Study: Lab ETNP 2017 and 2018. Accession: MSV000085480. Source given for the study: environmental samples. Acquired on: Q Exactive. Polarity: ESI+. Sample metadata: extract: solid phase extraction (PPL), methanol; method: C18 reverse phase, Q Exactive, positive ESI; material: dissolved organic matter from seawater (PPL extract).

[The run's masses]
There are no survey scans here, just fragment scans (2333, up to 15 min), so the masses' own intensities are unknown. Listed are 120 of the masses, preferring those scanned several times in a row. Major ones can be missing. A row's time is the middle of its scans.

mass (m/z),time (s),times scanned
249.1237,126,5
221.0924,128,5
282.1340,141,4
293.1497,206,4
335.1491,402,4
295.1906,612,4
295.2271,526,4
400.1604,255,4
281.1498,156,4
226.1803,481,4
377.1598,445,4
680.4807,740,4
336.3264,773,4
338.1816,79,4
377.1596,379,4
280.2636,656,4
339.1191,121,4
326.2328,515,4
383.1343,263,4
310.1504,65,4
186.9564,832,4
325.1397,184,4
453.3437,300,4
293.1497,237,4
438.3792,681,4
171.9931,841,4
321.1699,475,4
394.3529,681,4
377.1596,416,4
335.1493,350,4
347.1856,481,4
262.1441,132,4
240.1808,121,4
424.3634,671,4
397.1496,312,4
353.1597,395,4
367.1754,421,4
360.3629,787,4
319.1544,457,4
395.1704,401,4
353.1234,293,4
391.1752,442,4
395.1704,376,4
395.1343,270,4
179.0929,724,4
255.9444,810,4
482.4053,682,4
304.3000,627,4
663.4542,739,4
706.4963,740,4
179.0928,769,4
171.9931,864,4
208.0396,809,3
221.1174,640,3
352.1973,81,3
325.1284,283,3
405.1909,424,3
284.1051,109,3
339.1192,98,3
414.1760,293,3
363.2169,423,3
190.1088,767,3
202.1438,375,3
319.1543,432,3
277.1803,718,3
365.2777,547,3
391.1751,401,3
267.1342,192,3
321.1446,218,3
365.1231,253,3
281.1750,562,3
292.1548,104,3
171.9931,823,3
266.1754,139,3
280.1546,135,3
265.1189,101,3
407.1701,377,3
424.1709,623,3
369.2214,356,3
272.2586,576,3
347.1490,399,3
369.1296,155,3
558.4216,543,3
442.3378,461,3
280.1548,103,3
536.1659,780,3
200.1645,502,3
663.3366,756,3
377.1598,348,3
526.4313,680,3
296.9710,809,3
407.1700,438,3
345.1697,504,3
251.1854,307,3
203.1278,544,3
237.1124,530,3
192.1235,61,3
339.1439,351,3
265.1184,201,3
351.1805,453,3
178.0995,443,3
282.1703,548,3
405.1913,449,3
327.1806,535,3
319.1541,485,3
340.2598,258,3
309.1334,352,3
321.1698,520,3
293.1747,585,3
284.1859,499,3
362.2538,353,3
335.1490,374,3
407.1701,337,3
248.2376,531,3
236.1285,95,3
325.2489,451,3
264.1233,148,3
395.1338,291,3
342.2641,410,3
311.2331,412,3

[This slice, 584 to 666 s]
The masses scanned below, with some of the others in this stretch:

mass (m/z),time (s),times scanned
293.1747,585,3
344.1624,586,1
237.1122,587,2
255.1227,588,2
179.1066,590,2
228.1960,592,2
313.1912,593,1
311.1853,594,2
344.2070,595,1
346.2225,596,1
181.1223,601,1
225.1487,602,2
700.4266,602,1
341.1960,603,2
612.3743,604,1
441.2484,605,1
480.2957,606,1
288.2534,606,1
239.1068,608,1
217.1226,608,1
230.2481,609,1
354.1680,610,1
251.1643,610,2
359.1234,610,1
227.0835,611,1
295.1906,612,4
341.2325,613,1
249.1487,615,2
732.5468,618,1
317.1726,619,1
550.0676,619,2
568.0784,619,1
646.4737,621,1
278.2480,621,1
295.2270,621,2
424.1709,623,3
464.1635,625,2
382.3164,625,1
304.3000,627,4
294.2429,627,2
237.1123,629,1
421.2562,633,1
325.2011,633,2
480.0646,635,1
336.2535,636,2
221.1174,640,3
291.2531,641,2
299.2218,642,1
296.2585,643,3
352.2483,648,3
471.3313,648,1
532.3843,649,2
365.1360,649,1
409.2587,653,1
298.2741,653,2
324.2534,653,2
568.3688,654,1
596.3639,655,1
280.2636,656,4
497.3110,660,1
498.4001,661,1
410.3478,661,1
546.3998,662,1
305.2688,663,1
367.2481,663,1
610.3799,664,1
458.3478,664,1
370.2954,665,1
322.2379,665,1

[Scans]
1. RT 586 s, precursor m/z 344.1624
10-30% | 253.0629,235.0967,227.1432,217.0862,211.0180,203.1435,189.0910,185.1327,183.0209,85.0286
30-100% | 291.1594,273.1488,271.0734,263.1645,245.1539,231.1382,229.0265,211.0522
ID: Losses from the precursor: C2H8NO4P to 203.1435. Fragments with one fitting formula: 85.0286 C4H5O2+. No formula scored well. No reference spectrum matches.

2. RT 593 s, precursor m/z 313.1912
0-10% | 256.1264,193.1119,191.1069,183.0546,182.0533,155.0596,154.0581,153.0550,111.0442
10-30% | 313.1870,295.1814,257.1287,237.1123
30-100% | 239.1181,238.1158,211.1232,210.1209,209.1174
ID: Losses from the precursor: H2O to 295.1814, C4H8 to 257.1287. No formula scored well. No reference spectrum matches.

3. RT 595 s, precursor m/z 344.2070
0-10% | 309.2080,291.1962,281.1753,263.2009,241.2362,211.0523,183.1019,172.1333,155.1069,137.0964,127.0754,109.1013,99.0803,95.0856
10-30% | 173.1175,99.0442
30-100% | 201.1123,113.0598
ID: Assigned ions: 201.1123 C10H17O4+, 173.1175 C9H17O3+, 113.0598 C6H9O2+. Tentative composition C17H30NO6+.

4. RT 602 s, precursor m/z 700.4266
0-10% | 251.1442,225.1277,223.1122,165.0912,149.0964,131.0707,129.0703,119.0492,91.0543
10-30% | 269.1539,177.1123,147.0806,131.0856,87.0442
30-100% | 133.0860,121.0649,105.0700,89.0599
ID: Fragments: 133.0860 C6H13O3+, 121.0649 C8H9O+, 105.0700 C8H9+, 89.0599 C4H9O2+. Ion C36H62NO12+, likely [M+NH4]+ of C36H58O12; structure open.

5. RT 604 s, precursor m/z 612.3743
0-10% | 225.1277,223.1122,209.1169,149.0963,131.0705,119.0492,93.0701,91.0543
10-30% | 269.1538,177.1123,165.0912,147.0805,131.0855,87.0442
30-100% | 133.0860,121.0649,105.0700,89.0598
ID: Assigned product ions: 133.0860 C6H13O3+, 121.0649 C8H9O+, 105.0700 C8H9+, 89.0598 C4H9O2+. Ion C32H54NO10+, likely [M+NH4]+ of C32H50O10; structure open.
Ranked candidates for C32H50O10 [M+NH4]+: CC(c1ccccc1)c1ccc(OCCOCCOCCOCCOCCOCCOCCOCCOCCO)cc1 (in silico), p=0.09 | OCCOCCOCCOCCOCCOCCOCCOCCOCCOc1ccccc1CCc1ccccc1 (in silico), p=0.03 | not listed, p=0.88

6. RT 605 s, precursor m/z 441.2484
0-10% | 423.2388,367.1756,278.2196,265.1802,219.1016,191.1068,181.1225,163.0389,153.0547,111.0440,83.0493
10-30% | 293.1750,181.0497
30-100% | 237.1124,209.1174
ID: Assigned product ions: 293.1750 C17H25O4+, 237.1124 C13H17O4+, 209.1174 C12H17O3+. Tentative composition C23H37O8+.

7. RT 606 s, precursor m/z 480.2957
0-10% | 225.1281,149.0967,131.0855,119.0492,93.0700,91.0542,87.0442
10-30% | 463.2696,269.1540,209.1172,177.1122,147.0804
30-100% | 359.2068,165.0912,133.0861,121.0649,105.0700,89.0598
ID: Fragments: 165.0912 C10H13O2+, 121.0649 C8H9O+, 105.0700 C8H9+. The ion is C26H42NO7+.

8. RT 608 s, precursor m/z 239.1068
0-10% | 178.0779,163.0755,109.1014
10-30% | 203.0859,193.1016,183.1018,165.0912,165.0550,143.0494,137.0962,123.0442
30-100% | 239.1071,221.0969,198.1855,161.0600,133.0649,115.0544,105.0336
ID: Peaks explained: 221.0969 C16H13O+, 161.0600 C10H9O2+, 115.0544 C9H7+, 105.0336 C7H5O+. Ion C16H15O2+, likely [M+H]+ of C16H14O2; structure open.
Ranked candidates for C16H14O2 [M+H]+: 1,2-Dibenzoylethane, O=C(CCC(=O)c1ccccc1)c1ccccc1, p=0.06 | Cicloprofen, CC(C(=O)O)c1ccc2c(c1)Cc1ccccc1-2, p=0.04 | not listed, p=0.90

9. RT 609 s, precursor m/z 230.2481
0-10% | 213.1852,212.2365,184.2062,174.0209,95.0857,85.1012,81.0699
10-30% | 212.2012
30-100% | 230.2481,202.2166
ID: Assigned product ions: 212.2365 C14H30N+, 202.2166 C12H28NO+, 184.2062 C12H26N+, 85.1012 C6H13+. Ion C14H32NO+, likely [M+H]+ of C14H31NO; structure open.

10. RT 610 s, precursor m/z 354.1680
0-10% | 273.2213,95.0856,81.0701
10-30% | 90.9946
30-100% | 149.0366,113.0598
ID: Formula candidates: C14H29NO7P+ 0.81. Under C14H29NO7P+: assigned ions: 149.0366 C5H10O3P+, 113.0598 C6H9O2+. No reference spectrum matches.

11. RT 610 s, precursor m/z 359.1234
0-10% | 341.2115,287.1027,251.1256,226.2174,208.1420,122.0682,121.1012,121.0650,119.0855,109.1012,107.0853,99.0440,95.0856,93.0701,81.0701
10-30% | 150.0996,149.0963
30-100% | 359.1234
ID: Fragments with one fitting formula: 149.0963 C10H13O+, 121.0650 C8H9O+, 99.0440 C5H7O2+, 95.0856 C7H11+, 93.0701 C7H9+. No formula scored well. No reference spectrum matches.

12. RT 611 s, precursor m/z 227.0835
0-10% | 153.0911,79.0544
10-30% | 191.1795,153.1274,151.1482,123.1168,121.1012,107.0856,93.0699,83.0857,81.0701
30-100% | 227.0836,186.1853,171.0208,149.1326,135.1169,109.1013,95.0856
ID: Losses from the precursor: C4H8 to 171.0208. Fragments with one fitting formula: 135.1169 C10H15+, 121.1012 C9H13+, 109.1013 C8H13+, 107.0856 C8H11+, 95.0856 C7H11+. No formula scored well. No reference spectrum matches.

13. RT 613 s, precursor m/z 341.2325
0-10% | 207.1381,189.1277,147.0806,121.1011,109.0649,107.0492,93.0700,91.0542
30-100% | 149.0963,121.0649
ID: Fragment formulas: 207.1381 C13H19O2+, 149.0963 C10H13O+, 147.0806 C10H11O+, 121.0649 C8H9O+, 109.0649 C7H9O+. Tentative composition C19H33O5+.

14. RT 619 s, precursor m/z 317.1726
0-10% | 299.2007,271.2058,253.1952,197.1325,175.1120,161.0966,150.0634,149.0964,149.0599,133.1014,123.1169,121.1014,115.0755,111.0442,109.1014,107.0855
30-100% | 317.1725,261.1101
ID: Losses from the precursor: C4H8 to 261.1101. Ion C17H26NaO4+, likely [M+Na]+ of C17H26O4; structure open.

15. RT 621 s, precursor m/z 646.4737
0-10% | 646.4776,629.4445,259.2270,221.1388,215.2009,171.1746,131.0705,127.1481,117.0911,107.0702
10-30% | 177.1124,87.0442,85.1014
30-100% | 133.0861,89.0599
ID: Assigned ions: 177.1124 C8H17O4+, 133.0861 C6H13O3+, 117.0911 C6H13O2+, 89.0599 C4H9O2+, 87.0442 C4H7O2+, 85.1014 C6H13+. Level 3: related to the [M+NH4]+ ion of Polidocanol, CCCCCCCCCCCCOCCOCCOCCOCCOCCOCCOCCOCCOCCO, with +CH2O2 (+46.0055 Da). 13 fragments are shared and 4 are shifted. That gives C31H64O12 ([M+NH4]+). The scaffold is a hypothesis.

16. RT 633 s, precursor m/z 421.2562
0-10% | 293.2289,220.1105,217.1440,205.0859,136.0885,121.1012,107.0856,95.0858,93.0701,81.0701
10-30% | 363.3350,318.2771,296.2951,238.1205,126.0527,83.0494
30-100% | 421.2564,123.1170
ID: Tentative composition C22H38NaO6+. This ion alone may not settle the call.

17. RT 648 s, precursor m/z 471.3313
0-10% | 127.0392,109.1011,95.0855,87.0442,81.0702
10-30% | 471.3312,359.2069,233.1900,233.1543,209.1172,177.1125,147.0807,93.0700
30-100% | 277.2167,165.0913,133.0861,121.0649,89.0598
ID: Peaks explained: 277.2167 C18H29O2+, 165.0913 C10H13O2+, 121.0649 C8H9O+. [M+H]+ of C26H46O7, probably CC(C)(C)CC(C)(C)c1ccc(OCCOCCOCCOCCOCCOCCO)cc1.
Ranked candidates for C26H46O7 [M+H]+: CC(C)(C)CC(C)(C)c1ccc(OCCOCCOCCOCCOCCOCCO)cc1, p=0.71 | not listed, p=0.29

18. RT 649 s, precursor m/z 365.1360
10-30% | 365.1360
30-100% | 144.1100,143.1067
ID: The ion is C20H22NaO5+. This ion alone may not settle the call.

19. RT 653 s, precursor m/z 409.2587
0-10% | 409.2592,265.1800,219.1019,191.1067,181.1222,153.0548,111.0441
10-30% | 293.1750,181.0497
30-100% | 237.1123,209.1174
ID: Fragments: 293.1750 C17H25O4+, 237.1123 C13H17O4+, 209.1174 C12H17O3+. Ion C23H37O6+, likely [M+H]+ of C23H36O6; structure open.

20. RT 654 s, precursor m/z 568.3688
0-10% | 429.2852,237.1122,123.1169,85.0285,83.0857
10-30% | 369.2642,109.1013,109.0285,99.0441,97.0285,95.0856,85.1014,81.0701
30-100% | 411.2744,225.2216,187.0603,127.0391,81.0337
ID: Fragment formulas: 225.2216 C15H29O+, 187.0603 C8H11O5+, 127.0391 C6H7O3+, 81.0337 C5H5O+. Ion C27H54NO11+, likely [M+NH4]+ of C27H50O11; structure open. Class: Saccharolipids.

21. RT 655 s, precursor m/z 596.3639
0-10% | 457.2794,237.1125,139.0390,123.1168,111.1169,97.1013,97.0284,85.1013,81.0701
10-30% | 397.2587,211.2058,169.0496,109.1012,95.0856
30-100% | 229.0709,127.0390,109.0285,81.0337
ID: Peaks explained: 229.0709 C10H13O6+, 127.0390 C6H7O3+, 109.0285 C6H5O2+, 81.0337 C5H5O+. Ion C28H54NO12+, likely [M+NH4]+ of C28H50O12; structure open. Class: Saccharolipids.
Ranked candidates for C28H50O12 [M+NH4]+: Ustilipid F3, CCCCCCCCCCCCCC(=O)OC1C(OC(C)=O)C(CO)OC(OCC(O)C(O)CO)C1OC(C)=O, p=0.07 | CCCCCCCCCCCCCC(=O)OC1C(O)C(COC(C)=O)OC(OCC(O)C(O)CO)C1OC(C)=O (in silico), p=0.03 | not listed, p=0.90

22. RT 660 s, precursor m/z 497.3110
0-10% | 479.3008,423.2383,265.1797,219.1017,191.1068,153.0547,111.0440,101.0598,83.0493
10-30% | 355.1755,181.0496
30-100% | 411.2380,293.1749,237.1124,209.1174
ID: Assigned product ions: 411.2380 C22H35O7+, 355.1755 C18H27O7+, 293.1749 C17H25O4+, 237.1124 C13H17O4+, 209.1174 C12H17O3+, 181.0496 C9H9O4+. The ion is C27H45O8+.

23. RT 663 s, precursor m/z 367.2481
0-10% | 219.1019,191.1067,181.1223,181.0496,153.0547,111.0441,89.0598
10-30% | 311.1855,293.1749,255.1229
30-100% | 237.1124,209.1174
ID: Peaks explained: 311.1855 C17H27O5+, 237.1124 C13H17O4+, 209.1174 C12H17O3+. Tentative composition C21H35O5+.

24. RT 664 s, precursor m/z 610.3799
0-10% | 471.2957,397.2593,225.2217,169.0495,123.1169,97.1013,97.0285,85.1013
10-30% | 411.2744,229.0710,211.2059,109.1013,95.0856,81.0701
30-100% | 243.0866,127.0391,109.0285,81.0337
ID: Fragment formulas: 243.0866 C11H15O6+, 127.0391 C6H7O3+, 109.0285 C6H5O2+, 81.0337 C5H5O+. Ion C29H56NO12+, likely [M+NH4]+ of C29H52O12; structure open.

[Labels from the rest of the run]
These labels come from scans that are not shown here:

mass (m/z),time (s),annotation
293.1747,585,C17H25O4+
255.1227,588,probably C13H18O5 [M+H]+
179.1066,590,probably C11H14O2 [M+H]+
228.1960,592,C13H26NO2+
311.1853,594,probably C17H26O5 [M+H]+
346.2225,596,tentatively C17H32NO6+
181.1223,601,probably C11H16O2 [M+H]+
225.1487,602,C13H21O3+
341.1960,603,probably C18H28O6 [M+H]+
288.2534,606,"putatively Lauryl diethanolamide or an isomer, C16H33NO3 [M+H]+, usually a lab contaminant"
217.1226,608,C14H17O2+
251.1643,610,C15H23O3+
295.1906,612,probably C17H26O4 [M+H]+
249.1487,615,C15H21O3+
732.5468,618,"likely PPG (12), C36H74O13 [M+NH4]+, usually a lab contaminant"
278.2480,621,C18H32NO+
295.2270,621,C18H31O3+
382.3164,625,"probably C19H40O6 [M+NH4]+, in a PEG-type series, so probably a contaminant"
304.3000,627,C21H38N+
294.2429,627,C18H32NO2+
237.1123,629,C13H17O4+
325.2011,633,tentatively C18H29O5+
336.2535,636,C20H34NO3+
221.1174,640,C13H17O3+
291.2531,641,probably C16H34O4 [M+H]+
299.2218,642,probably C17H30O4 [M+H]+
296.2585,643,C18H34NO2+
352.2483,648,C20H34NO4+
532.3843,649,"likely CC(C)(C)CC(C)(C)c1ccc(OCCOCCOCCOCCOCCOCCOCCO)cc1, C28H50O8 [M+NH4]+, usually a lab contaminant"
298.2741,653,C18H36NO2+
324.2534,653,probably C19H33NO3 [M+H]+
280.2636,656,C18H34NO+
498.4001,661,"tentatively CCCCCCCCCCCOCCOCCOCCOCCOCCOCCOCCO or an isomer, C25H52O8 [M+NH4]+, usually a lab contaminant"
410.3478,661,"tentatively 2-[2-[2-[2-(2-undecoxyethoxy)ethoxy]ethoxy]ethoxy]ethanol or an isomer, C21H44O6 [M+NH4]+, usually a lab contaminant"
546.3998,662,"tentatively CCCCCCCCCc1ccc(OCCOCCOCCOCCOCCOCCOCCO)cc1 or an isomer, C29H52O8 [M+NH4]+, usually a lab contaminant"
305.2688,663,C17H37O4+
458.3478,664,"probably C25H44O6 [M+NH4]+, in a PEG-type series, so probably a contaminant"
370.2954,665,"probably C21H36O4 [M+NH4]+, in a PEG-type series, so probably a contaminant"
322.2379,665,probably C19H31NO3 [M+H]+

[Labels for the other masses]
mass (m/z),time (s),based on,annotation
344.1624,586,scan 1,unlabelled
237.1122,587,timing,probably [M+H-H2O]+ of the molecule that gives 255.1227 (C13H18O5)
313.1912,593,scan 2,unlabelled
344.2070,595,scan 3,tentatively C17H30NO6+
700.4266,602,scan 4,"probably C36H58O12 [M+NH4]+, in a PEG-type series, so probably a contaminant"
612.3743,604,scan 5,"probably C32H50O10 [M+NH4]+, in a PEG-type series, so probably a contaminant"
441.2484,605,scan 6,tentatively C23H37O8+
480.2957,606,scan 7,"C26H42NO7+, in a PEG-type series, so probably a contaminant"
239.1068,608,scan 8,probably C16H14O2 [M+H]+
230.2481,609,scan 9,probably C14H31NO [M+H]+
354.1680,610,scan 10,unlabelled
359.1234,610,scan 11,unlabelled
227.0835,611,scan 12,unlabelled
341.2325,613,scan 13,tentatively C19H33O5+
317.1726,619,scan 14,probably C17H26O4 [M+Na]+
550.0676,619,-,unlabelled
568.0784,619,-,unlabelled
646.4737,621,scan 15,"probably C31H64O12 [M+NH4]+, in a PEG-type series, so probably a contaminant"
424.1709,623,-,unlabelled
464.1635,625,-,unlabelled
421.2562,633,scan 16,tentatively C22H38NaO6+
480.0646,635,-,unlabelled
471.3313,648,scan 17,"likely CC(C)(C)CC(C)(C)c1ccc(OCCOCCOCCOCCOCCOCCO)cc1, C26H46O7 [M+H]+, usually a lab contaminant"
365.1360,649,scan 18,probably C20H22NaO5+
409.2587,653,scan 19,probably C23H36O6 [M+H]+
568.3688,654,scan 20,probably C27H50O11 [M+NH4]+
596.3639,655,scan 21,probably C28H50O12 [M+NH4]+
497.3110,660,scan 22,C27H45O8+
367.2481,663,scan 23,tentatively C21H35O5+
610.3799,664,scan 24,probably C29H52O12 [M+NH4]+

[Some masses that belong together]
- At 588 s, 2 masses probably come from one molecule, C13H18O5: 255.1227 [M+H]+ and 237.1122 [M+H-H2O]+.